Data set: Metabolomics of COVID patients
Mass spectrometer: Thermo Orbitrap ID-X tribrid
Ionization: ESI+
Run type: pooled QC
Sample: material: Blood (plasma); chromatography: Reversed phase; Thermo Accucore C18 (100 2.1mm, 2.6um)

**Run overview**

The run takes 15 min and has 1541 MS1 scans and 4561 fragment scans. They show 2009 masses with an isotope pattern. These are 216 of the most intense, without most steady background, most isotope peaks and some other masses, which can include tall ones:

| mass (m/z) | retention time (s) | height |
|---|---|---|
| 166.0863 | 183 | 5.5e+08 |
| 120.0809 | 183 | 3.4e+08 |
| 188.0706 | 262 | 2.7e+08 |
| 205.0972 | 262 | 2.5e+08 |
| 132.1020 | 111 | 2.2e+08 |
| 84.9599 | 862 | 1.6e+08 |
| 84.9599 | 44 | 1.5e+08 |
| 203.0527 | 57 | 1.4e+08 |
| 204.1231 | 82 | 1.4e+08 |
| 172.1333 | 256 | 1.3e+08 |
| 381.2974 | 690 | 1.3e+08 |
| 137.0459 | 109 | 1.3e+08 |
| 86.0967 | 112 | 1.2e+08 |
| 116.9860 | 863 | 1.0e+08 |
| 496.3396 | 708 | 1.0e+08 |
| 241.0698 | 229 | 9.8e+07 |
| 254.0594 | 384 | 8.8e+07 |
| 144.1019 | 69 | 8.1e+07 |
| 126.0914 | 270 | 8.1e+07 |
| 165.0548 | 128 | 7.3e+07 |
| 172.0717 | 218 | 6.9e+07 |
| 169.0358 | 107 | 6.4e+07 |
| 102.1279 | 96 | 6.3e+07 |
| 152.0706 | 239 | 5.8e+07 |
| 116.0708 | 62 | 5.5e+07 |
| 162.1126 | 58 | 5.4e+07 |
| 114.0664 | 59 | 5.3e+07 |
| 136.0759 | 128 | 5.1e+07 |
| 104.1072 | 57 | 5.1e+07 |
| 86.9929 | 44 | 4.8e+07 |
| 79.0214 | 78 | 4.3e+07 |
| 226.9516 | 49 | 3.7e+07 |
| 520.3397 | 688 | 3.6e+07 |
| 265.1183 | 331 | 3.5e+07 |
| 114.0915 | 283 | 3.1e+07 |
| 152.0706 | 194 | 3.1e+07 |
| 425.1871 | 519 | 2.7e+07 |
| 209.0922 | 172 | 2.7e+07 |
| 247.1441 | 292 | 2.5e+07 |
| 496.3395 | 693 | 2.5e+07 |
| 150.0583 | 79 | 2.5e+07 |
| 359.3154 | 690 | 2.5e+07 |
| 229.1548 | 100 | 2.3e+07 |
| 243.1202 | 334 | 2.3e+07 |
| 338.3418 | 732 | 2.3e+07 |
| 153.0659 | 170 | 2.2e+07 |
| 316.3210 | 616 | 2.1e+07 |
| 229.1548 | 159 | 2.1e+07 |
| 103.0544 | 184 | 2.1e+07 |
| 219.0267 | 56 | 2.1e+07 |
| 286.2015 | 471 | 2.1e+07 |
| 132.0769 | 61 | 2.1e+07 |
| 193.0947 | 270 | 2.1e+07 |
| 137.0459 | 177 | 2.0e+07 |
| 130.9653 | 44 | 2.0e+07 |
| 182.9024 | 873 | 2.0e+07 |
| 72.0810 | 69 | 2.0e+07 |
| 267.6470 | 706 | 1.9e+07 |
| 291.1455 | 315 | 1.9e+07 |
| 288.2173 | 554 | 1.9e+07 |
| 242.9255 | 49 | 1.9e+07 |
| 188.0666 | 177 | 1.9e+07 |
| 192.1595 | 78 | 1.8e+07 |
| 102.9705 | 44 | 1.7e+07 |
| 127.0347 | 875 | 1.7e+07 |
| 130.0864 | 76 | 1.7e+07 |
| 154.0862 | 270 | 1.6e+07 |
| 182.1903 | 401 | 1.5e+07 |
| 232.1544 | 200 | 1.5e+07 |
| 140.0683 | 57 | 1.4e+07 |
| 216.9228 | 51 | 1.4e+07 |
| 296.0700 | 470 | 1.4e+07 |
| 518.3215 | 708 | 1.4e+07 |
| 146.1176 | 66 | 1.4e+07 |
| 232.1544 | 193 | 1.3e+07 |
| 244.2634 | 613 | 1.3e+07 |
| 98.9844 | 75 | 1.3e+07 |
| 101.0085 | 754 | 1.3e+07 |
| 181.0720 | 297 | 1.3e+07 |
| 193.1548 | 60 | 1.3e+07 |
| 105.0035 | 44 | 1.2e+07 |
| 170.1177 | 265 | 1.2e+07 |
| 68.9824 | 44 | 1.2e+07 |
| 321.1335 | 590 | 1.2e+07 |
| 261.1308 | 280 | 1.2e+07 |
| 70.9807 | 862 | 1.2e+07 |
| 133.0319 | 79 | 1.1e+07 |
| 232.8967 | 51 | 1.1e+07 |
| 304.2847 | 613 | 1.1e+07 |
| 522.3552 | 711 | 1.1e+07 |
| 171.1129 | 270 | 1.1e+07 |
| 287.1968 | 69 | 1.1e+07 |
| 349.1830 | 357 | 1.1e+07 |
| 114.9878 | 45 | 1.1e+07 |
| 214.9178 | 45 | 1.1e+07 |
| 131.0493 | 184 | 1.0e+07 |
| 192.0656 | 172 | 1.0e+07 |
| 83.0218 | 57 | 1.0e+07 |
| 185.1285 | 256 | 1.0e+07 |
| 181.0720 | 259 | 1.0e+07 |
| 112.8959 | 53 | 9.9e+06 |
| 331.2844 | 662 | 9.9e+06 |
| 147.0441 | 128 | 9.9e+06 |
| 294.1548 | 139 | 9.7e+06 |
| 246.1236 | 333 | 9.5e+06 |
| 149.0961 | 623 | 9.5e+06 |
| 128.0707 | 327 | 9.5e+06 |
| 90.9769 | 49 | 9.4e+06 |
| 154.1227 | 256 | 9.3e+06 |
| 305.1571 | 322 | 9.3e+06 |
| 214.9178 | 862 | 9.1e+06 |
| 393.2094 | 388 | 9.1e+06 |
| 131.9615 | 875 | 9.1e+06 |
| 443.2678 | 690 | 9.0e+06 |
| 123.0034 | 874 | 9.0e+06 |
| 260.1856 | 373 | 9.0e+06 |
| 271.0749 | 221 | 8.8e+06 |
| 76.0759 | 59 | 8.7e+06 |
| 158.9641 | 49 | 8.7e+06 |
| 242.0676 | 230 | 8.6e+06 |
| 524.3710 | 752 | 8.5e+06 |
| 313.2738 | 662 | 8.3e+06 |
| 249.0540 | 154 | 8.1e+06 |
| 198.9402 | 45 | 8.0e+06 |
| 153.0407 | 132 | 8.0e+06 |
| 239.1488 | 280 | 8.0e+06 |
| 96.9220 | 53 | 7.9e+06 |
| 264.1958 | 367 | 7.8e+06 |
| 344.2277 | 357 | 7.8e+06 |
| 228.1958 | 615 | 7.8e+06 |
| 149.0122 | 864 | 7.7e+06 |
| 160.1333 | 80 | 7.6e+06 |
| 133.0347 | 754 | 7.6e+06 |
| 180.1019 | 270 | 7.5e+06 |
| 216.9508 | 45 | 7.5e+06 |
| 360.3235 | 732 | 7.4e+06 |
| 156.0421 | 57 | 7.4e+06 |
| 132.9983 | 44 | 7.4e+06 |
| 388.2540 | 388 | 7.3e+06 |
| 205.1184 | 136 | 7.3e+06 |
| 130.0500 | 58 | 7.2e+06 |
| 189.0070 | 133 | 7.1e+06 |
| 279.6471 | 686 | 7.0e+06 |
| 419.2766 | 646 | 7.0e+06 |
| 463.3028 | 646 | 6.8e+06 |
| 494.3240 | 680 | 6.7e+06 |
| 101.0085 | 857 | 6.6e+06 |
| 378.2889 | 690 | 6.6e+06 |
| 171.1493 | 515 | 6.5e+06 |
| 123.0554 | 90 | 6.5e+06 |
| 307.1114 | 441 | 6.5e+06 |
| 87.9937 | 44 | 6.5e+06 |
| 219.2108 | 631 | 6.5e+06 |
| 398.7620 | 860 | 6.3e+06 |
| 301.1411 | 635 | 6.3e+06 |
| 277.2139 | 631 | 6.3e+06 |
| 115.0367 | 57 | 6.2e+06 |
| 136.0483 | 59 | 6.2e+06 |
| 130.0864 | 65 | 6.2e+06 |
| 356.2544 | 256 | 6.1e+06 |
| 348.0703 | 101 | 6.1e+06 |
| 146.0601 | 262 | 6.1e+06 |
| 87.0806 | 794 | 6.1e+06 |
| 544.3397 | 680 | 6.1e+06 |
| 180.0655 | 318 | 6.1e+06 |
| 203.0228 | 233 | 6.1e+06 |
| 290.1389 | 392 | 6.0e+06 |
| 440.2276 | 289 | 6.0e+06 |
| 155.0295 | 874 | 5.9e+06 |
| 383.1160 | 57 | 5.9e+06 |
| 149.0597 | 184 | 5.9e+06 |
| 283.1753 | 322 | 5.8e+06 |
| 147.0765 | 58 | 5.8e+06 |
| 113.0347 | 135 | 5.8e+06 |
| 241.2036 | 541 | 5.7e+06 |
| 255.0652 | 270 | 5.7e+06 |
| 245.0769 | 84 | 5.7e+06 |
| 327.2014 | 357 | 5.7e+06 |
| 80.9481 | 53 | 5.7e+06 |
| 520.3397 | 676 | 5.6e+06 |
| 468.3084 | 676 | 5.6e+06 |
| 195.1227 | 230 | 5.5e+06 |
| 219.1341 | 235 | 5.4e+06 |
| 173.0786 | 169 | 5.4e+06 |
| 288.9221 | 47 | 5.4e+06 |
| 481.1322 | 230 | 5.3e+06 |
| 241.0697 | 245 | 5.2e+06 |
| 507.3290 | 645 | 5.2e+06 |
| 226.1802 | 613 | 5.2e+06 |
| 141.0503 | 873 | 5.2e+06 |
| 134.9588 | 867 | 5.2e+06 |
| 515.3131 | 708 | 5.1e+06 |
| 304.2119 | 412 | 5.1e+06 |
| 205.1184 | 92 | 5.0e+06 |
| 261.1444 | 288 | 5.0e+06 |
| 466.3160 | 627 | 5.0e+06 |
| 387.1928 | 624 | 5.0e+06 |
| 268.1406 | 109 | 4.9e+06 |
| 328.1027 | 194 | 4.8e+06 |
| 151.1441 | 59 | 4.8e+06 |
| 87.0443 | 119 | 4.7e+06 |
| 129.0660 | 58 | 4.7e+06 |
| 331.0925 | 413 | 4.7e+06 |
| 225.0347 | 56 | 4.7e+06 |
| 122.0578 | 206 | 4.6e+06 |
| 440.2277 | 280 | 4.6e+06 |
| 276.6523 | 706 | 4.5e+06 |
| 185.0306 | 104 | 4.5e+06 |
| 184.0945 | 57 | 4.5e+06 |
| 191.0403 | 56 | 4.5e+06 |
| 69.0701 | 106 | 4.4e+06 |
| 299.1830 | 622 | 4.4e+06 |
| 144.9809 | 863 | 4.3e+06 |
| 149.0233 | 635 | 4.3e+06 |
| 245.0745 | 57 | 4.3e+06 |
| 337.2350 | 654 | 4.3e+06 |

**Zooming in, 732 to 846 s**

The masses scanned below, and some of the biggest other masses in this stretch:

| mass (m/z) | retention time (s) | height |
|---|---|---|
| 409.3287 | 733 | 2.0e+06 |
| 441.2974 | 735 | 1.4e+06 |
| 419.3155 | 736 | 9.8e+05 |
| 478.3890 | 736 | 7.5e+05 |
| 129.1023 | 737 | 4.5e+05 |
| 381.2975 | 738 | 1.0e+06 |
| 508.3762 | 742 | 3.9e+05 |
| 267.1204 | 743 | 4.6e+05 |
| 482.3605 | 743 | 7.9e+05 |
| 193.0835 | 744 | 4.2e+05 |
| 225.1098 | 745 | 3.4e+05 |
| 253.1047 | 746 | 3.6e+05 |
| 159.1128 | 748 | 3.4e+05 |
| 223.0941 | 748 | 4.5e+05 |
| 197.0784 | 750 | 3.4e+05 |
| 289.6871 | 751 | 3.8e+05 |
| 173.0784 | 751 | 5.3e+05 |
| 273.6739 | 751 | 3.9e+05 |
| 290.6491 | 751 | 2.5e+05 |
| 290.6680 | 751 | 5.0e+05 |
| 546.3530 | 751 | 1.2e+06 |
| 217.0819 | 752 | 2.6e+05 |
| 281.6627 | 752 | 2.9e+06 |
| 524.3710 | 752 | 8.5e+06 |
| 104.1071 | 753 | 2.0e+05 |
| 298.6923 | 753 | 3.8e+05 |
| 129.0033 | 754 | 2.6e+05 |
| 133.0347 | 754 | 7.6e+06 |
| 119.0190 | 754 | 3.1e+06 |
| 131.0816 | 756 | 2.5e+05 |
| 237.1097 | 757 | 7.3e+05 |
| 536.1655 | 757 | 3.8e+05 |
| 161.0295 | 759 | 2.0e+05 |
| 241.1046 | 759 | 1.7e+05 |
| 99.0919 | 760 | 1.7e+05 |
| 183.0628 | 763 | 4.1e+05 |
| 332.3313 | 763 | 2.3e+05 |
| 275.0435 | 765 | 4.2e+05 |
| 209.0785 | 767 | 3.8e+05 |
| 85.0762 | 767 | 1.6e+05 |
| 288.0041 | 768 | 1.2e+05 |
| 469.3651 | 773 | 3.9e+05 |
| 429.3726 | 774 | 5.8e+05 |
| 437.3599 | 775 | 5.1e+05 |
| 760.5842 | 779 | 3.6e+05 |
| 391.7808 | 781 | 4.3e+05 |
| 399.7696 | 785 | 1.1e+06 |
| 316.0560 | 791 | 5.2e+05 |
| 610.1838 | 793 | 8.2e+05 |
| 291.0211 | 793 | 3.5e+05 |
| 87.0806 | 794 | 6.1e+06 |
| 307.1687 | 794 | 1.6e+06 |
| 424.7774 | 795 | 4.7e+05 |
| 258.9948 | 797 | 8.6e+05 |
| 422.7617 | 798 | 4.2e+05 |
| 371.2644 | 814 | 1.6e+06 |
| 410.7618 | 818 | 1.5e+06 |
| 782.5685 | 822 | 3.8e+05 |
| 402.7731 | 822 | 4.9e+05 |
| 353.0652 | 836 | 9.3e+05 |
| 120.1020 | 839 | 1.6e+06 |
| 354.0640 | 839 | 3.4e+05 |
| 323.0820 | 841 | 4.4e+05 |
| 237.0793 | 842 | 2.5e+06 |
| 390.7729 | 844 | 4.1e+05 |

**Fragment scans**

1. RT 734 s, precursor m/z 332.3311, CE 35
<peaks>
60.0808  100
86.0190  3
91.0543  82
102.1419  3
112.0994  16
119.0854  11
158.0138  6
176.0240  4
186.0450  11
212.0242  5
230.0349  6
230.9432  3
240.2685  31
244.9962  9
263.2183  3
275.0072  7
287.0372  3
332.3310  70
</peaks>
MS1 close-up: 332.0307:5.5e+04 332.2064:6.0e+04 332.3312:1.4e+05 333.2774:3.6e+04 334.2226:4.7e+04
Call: Likely formula C23H42N ([M]+, ion C23H42N+).
Structure candidates for C23H42N [M]+, most likely first: Benzyl-dimethyl-tetradecylammonium, CCCCCCCCCCCCCC[N+](C)(C)Cc1ccccc1 0.16; CCCCCCCCCCCCC(Cc1ccccc1)[N+](C)(C)C (in silico) 0.07; C[N+](C)(C)CCCCCCCCCCCCCCc1ccccc1 (in silico) 0.04; something else 0.73
Annotated peaks: 332.3310: C23H42N+ precursor; 240.2685: C16H34N+; 119.0854: C9H11+; 91.0543: C7H7+; 60.0808: C3H10N+

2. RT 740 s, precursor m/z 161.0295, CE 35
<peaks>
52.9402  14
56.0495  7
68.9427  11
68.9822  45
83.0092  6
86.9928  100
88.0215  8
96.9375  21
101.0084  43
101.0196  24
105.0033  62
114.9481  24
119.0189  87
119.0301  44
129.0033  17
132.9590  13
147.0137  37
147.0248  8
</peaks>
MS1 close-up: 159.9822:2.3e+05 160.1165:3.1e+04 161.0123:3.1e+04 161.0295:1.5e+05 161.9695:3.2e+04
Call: Neutral losses: CH4O to 129.0033, C2H2O to 119.0189, C2H4O2 to 101.0084.

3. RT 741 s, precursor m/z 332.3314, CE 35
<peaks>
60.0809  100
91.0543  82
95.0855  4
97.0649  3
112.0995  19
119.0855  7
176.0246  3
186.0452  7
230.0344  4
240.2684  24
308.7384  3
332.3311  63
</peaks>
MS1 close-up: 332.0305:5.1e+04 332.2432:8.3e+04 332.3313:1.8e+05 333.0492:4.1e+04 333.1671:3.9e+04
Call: Likely formula C23H42N ([M]+, ion C23H42N+).
Structure candidates for C23H42N [M]+, most likely first: Benzyl-dimethyl-tetradecylammonium, CCCCCCCCCCCCCC[N+](C)(C)Cc1ccccc1 0.16; CCCCCCCCCCCCC(Cc1ccccc1)[N+](C)(C)C (in silico) 0.07; C[N+](C)(C)CCCCCCCCCCCCCCc1ccccc1 (in silico) 0.04; something else 0.73
Annotated peaks: 332.3311: C23H42N+ precursor; 240.2684: C16H34N+; 119.0855: C9H11+; 91.0543: C7H7+; 60.0809: C3H10N+

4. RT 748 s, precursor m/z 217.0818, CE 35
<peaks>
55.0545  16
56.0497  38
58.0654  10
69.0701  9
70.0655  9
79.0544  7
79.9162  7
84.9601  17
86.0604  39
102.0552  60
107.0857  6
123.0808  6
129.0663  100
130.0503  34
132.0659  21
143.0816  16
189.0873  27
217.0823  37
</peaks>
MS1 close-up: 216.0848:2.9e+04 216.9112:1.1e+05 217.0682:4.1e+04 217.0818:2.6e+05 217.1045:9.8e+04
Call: Ion formula C8H13N2O5+; adduct and structure open. Likely class: Carboxylic acids and derivatives.
Annotated peaks: 217.0823: C8H13N2O5+ precursor; 189.0873: C7H13N2O4+; 143.0816: C6H11N2O2+; 132.0659: C5H10NO3+; 130.0503: C5H8NO3+; 129.0663: C5H9N2O2+; 102.0552: C4H8NO2+; 86.0604: C4H8NO+; 79.0544: C6H7+; 70.0655: C4H8N+; 69.0701: C5H9+; 58.0654: C3H8N+; 56.0497: C3H6N+; 55.0545: C4H7+

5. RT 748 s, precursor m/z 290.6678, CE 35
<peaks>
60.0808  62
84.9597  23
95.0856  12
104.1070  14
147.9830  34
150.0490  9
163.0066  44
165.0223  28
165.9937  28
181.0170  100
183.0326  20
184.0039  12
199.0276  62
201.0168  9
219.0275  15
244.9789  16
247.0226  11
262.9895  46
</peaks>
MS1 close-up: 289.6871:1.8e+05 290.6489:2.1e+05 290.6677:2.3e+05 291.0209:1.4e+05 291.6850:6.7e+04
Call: By mass alone: 60.0808 C3H10N+. The spectrum may be mixed.

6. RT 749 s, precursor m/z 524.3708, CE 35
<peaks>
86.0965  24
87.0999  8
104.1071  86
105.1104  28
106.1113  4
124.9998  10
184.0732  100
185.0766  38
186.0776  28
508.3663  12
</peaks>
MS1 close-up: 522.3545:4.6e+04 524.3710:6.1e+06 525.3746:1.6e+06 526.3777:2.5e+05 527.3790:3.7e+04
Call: LPC 18:0, C26H54NO7P, [M+H]+; lysophosphatidylcholine by its class-specific fragments. The spectrum gives chain length, not branching or attachment site.
Annotated peaks: 184.0732: C5H15NO4P+; 124.9998: C2H6O4P+; 104.1071: C5H14NO+; 86.0965: C5H12N+

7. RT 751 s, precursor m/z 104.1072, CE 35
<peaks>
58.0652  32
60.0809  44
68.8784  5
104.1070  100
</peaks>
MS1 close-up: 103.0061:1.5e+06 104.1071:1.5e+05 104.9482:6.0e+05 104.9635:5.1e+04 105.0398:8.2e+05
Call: Ion formula C5H14NO+; adduct and structure open. Likely class: Organonitrogen compounds.
Annotated peaks: 104.1070: C5H14NO+ precursor; 60.0809: C3H10N+; 58.0652: C3H8N+

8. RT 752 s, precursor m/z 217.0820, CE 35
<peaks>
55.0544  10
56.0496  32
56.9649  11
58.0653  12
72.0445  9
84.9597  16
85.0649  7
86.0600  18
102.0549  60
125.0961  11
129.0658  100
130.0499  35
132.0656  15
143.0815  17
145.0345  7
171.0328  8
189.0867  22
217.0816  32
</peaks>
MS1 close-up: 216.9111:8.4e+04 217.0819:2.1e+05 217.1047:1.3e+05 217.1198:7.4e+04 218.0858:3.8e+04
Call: Ion formula C8H13N2O5+; adduct and structure open. Likely class: Carboxylic acids and derivatives.
Annotated peaks: 217.0816: C8H13N2O5+ precursor; 189.0867: C7H13N2O4+; 143.0815: C6H11N2O2+; 132.0656: C5H10NO3+; 130.0499: C5H8NO3+; 129.0658: C5H9N2O2+; 102.0549: C4H8NO2+; 86.0600: C4H8NO+; 85.0649: C5H9O+; 72.0445: C3H6NO+; 58.0653: C3H8N+; 56.0496: C3H6N+; 55.0544: C4H7+

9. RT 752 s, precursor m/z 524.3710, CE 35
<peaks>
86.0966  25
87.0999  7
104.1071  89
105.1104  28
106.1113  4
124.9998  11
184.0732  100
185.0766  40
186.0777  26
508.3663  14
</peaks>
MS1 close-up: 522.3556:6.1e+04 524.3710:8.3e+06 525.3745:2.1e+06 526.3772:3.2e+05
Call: Fragments are those of a lysophosphatidylcholine. Mass fits LPC 18:0, C26H54NO7P, as [M+H]+.
Annotated peaks: 184.0732: C5H15NO4P+; 124.9998: C2H6O4P+; 104.1071: C5H14NO+; 86.0966: C5H12N+

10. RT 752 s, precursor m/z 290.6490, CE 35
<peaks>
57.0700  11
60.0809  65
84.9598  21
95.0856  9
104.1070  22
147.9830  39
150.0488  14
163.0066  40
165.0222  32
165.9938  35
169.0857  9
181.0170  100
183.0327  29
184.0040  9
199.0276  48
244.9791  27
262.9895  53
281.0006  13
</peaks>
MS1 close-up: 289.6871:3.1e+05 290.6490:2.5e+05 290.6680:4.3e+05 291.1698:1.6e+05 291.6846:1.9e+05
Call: By mass alone: 60.0809 C3H10N+, 57.0700 C4H9+. The spectrum may be mixed.

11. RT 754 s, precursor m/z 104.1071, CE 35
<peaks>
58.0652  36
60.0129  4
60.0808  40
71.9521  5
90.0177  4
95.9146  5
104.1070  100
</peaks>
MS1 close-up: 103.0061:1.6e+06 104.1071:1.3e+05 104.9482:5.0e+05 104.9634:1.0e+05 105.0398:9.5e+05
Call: Tentatively Choline, C[N+](C)(C)CCO or a related isomer (C5H14NO, [M]+). Likely class: Organonitrogen compounds.
Structure candidates for C5H14NO [M]+, most likely first: Choline, C[N+](C)(C)CCO 0.45; something else 0.55
Annotated peaks: 104.1070: C5H14NO+ precursor; 60.0808: C3H10N+; 58.0652: C3H8N+

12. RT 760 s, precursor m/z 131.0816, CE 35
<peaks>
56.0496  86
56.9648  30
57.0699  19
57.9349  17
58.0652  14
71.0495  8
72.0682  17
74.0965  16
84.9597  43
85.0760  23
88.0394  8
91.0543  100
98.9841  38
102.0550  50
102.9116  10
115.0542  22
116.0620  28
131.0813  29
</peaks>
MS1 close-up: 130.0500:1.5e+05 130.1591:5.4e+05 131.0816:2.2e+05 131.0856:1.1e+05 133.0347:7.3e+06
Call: Likely formula C5H10N2O2 ([M+H]+, ion C5H11N2O2+). The spectrum may be mixed.

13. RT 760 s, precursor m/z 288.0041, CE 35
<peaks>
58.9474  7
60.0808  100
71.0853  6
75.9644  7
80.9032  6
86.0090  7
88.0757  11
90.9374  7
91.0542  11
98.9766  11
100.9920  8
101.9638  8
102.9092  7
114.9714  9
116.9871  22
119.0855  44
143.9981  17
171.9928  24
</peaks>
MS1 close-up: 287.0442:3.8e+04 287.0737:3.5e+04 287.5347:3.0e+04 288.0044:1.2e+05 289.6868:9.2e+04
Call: By mass alone: 71.0853 C5H11+, 60.0808 C3H10N+.

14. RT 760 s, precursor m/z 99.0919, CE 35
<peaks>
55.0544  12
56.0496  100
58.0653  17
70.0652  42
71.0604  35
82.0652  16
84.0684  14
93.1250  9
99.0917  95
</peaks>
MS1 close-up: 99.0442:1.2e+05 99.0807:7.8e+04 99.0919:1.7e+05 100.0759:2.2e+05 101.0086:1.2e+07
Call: Likely formula C5H10N2 ([M+H]+, ion C5H11N2+). The spectrum may be mixed.
Annotated peaks: 99.0917: C5H11N2+ precursor; 82.0652: C5H8N+; 71.0604: C3H7N2+; 70.0652: C4H8N+; 58.0653: C3H8N+; 56.0496: C3H6N+; 55.0544: C4H7+

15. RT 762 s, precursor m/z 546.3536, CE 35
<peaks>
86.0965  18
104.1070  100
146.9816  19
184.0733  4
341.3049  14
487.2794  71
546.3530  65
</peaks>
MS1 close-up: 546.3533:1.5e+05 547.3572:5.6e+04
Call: This mass peaks at the same time as that of scan 6, and together they fit one molecule, C26H54NO7P, as [M+H]+ there and [M+Na]+ here. That would make the ion C26H54NNaO7P+.
Annotated peaks: 546.3530: C26H54NNaO7P+ precursor; 487.2794: C23H45NaO7P+; 341.3049: C21H41O3+; 146.9816: C2H5NaO4P+; 104.1070: C5H14NO+; 86.0965: C5H12N+

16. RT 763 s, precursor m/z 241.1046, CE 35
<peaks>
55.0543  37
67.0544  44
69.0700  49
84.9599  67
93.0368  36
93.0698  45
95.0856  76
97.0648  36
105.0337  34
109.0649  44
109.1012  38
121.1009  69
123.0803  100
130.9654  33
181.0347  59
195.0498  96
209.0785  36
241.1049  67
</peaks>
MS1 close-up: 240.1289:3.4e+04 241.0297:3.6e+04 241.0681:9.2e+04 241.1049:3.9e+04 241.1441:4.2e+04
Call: Neutral losses: CH4O to 209.0785. By mass alone: 109.1012 C8H13+, 97.0648 C6H9O+, 95.0856 C7H11+, 69.0700 C5H9+, 67.0544 C5H7+, 55.0543 C4H7+. The spectrum may be mixed.

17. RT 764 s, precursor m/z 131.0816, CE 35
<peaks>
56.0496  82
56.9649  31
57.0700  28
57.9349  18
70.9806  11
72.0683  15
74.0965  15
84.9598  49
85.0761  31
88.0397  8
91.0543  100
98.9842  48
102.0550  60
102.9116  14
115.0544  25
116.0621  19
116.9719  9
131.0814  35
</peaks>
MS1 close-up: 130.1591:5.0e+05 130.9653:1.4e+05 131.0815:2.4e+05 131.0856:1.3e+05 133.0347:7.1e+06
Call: Likely formula C5H10N2O2 ([M+H]+, ion C5H11N2O2+). The spectrum may be mixed.

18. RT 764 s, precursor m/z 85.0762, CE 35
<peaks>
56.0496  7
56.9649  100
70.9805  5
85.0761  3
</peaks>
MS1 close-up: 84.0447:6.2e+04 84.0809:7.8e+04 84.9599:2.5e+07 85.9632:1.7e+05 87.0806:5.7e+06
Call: Ion formula C4H9N2+; adduct and structure open. Possibly formed in the source. Some main peaks are unassigned, so the spectrum may be mixed. The spectrum may be mixed.

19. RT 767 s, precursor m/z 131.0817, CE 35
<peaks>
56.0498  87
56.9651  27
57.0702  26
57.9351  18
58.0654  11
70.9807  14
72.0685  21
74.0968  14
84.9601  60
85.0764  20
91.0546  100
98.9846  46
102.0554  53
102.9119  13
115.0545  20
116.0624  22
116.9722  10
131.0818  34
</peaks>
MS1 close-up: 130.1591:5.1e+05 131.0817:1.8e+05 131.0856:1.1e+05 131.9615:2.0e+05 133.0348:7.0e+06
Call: Likely formula C5H10N2O2 ([M+H]+, ion C5H11N2O2+). The spectrum may be mixed.

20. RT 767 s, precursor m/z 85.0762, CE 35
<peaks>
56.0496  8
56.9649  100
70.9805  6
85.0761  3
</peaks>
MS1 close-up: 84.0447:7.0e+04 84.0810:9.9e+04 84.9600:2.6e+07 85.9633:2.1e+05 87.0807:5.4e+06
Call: Ion formula C4H9N2+; adduct and structure open. Possibly formed in the source. Some main peaks are unassigned, so the spectrum may be mixed. The spectrum may be mixed.

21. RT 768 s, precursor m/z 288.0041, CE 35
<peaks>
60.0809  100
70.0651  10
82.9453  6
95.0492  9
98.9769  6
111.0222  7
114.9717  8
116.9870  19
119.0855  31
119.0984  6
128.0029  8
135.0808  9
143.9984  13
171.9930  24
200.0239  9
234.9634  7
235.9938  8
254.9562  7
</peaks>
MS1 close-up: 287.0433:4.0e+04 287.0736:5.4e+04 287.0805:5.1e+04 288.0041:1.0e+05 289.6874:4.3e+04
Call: By mass alone: 70.0651 C4H8N+, 60.0809 C3H10N+.

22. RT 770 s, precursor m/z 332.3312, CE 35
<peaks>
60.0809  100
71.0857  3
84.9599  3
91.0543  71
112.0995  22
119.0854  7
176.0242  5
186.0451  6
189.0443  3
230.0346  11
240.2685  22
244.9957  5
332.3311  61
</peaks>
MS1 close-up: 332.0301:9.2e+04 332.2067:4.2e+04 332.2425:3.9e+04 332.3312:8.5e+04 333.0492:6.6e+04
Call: Likely formula C23H42N ([M]+, ion C23H42N+).
Structure candidates for C23H42N [M]+, most likely first: Benzyl-dimethyl-tetradecylammonium, CCCCCCCCCCCCCC[N+](C)(C)Cc1ccccc1 0.16; CCCCCCCCCCCCC(Cc1ccccc1)[N+](C)(C)C (in silico) 0.07; C[N+](C)(C)CCCCCCCCCCCCCCc1ccccc1 (in silico) 0.04; something else 0.73
Annotated peaks: 332.3311: C23H42N+ precursor; 240.2685: C16H34N+; 119.0854: C9H11+; 91.0543: C7H7+; 60.0809: C3H10N+

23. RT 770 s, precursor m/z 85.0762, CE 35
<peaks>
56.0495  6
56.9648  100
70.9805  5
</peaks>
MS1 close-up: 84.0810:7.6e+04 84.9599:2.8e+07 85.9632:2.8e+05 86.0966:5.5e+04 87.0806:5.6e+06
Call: Ion formula C4H9N2+; adduct and structure open. Possibly formed in the source. Some main peaks are unassigned, so the spectrum may be mixed. The spectrum may be mixed.

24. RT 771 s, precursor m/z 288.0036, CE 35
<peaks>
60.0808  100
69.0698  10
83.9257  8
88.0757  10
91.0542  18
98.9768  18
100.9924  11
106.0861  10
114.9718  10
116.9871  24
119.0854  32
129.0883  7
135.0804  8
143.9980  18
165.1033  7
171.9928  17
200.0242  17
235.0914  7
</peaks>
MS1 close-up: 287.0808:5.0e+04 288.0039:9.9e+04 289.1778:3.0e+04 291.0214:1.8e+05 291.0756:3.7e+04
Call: By mass alone: 69.0698 C5H9+, 60.0808 C3H10N+.

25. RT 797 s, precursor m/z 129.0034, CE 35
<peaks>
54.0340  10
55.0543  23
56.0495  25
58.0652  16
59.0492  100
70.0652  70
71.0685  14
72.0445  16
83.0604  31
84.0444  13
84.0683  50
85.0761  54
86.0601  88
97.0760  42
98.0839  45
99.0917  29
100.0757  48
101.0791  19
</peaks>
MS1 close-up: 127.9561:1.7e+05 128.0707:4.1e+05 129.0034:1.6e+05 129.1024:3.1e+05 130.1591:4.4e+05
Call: Unknown. The spectrum may be mixed.

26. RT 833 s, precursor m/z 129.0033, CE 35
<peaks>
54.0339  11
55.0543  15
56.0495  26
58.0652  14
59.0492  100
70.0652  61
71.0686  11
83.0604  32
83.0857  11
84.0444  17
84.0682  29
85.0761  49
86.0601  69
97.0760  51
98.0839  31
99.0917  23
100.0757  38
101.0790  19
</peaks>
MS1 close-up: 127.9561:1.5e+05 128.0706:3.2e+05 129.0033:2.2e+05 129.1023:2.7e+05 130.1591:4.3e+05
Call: No annotation. The spectrum may be mixed.

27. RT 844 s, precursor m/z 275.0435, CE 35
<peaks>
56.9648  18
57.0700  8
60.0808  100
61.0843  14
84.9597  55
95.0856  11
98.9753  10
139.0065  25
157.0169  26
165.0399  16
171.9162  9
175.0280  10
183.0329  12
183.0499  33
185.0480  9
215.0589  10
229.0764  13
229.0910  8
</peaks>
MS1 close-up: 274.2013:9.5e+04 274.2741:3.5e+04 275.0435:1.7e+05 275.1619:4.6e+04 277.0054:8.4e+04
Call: By mass alone: 95.0856 C7H11+, 60.0808 C3H10N+, 57.0700 C4H9+.

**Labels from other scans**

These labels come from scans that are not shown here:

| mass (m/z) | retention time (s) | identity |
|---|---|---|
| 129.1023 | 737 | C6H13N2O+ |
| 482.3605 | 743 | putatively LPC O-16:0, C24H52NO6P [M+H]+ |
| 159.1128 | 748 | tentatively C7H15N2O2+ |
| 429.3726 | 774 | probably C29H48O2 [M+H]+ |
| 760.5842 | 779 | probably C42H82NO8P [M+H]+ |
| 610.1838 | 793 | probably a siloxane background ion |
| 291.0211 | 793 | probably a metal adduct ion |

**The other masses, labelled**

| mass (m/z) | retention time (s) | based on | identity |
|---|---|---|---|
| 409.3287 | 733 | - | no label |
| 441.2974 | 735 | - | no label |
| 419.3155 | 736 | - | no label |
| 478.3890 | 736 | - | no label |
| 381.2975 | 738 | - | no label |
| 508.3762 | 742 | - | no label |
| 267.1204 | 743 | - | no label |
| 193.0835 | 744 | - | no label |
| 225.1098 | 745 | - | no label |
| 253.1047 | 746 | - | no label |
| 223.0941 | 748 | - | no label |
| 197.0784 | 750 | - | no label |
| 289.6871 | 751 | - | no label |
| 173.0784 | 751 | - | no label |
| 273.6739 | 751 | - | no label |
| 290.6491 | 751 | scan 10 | no label |
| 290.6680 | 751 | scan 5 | no label |
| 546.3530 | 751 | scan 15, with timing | probably [M+Na]+ of the molecule that gives 524.3710 (LPC 18:0) |
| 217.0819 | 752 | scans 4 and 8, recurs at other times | C8H13N2O5+ (perhaps background, or a peak's tail) |
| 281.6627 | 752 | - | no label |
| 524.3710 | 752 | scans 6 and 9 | LPC 18:0, C26H54NO7P [M+H]+ |
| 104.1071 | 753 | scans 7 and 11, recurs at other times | tentatively Choline or an isomer, C5H14NO [M]+ (perhaps background, or a peak's tail) |
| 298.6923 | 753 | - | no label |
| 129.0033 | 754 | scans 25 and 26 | no label |
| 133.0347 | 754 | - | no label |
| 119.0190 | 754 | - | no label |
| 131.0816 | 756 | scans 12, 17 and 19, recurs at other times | probably C5H10N2O2 [M+H]+ (the spectrum may be mixed) (perhaps background, or a peak's tail) |
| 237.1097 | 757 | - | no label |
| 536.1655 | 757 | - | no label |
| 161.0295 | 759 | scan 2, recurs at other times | no label (perhaps background, or a peak's tail) |
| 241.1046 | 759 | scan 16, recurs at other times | no label (perhaps background, or a peak's tail) |
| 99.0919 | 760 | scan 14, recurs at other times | probably C5H10N2 [M+H]+ (the spectrum may be mixed) (perhaps background, or a peak's tail) |
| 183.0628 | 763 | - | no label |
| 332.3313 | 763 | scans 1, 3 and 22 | probably C23H42N [M]+ |
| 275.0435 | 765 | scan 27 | no label |
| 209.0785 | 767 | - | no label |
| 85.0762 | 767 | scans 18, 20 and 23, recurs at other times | probably C4H9N2+ (the spectrum may be mixed) (perhaps background, or a peak's tail) |
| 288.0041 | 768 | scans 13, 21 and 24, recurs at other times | no label (perhaps background, or a peak's tail) |
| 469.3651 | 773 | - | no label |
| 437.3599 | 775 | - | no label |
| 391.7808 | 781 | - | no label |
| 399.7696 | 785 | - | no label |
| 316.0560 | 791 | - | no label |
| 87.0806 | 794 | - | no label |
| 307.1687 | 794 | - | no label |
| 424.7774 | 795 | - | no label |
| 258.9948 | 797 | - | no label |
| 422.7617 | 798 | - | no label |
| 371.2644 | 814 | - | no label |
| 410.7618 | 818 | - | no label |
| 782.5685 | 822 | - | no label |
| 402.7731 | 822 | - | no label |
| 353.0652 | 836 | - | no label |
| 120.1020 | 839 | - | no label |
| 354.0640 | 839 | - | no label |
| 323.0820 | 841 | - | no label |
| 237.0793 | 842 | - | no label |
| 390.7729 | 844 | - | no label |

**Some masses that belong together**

- At 752 s, 2 masses probably come from one molecule, LPC 18:0 (C26H54NO7P): 524.3710 [M+H]+ and 546.3530 [M+Na]+.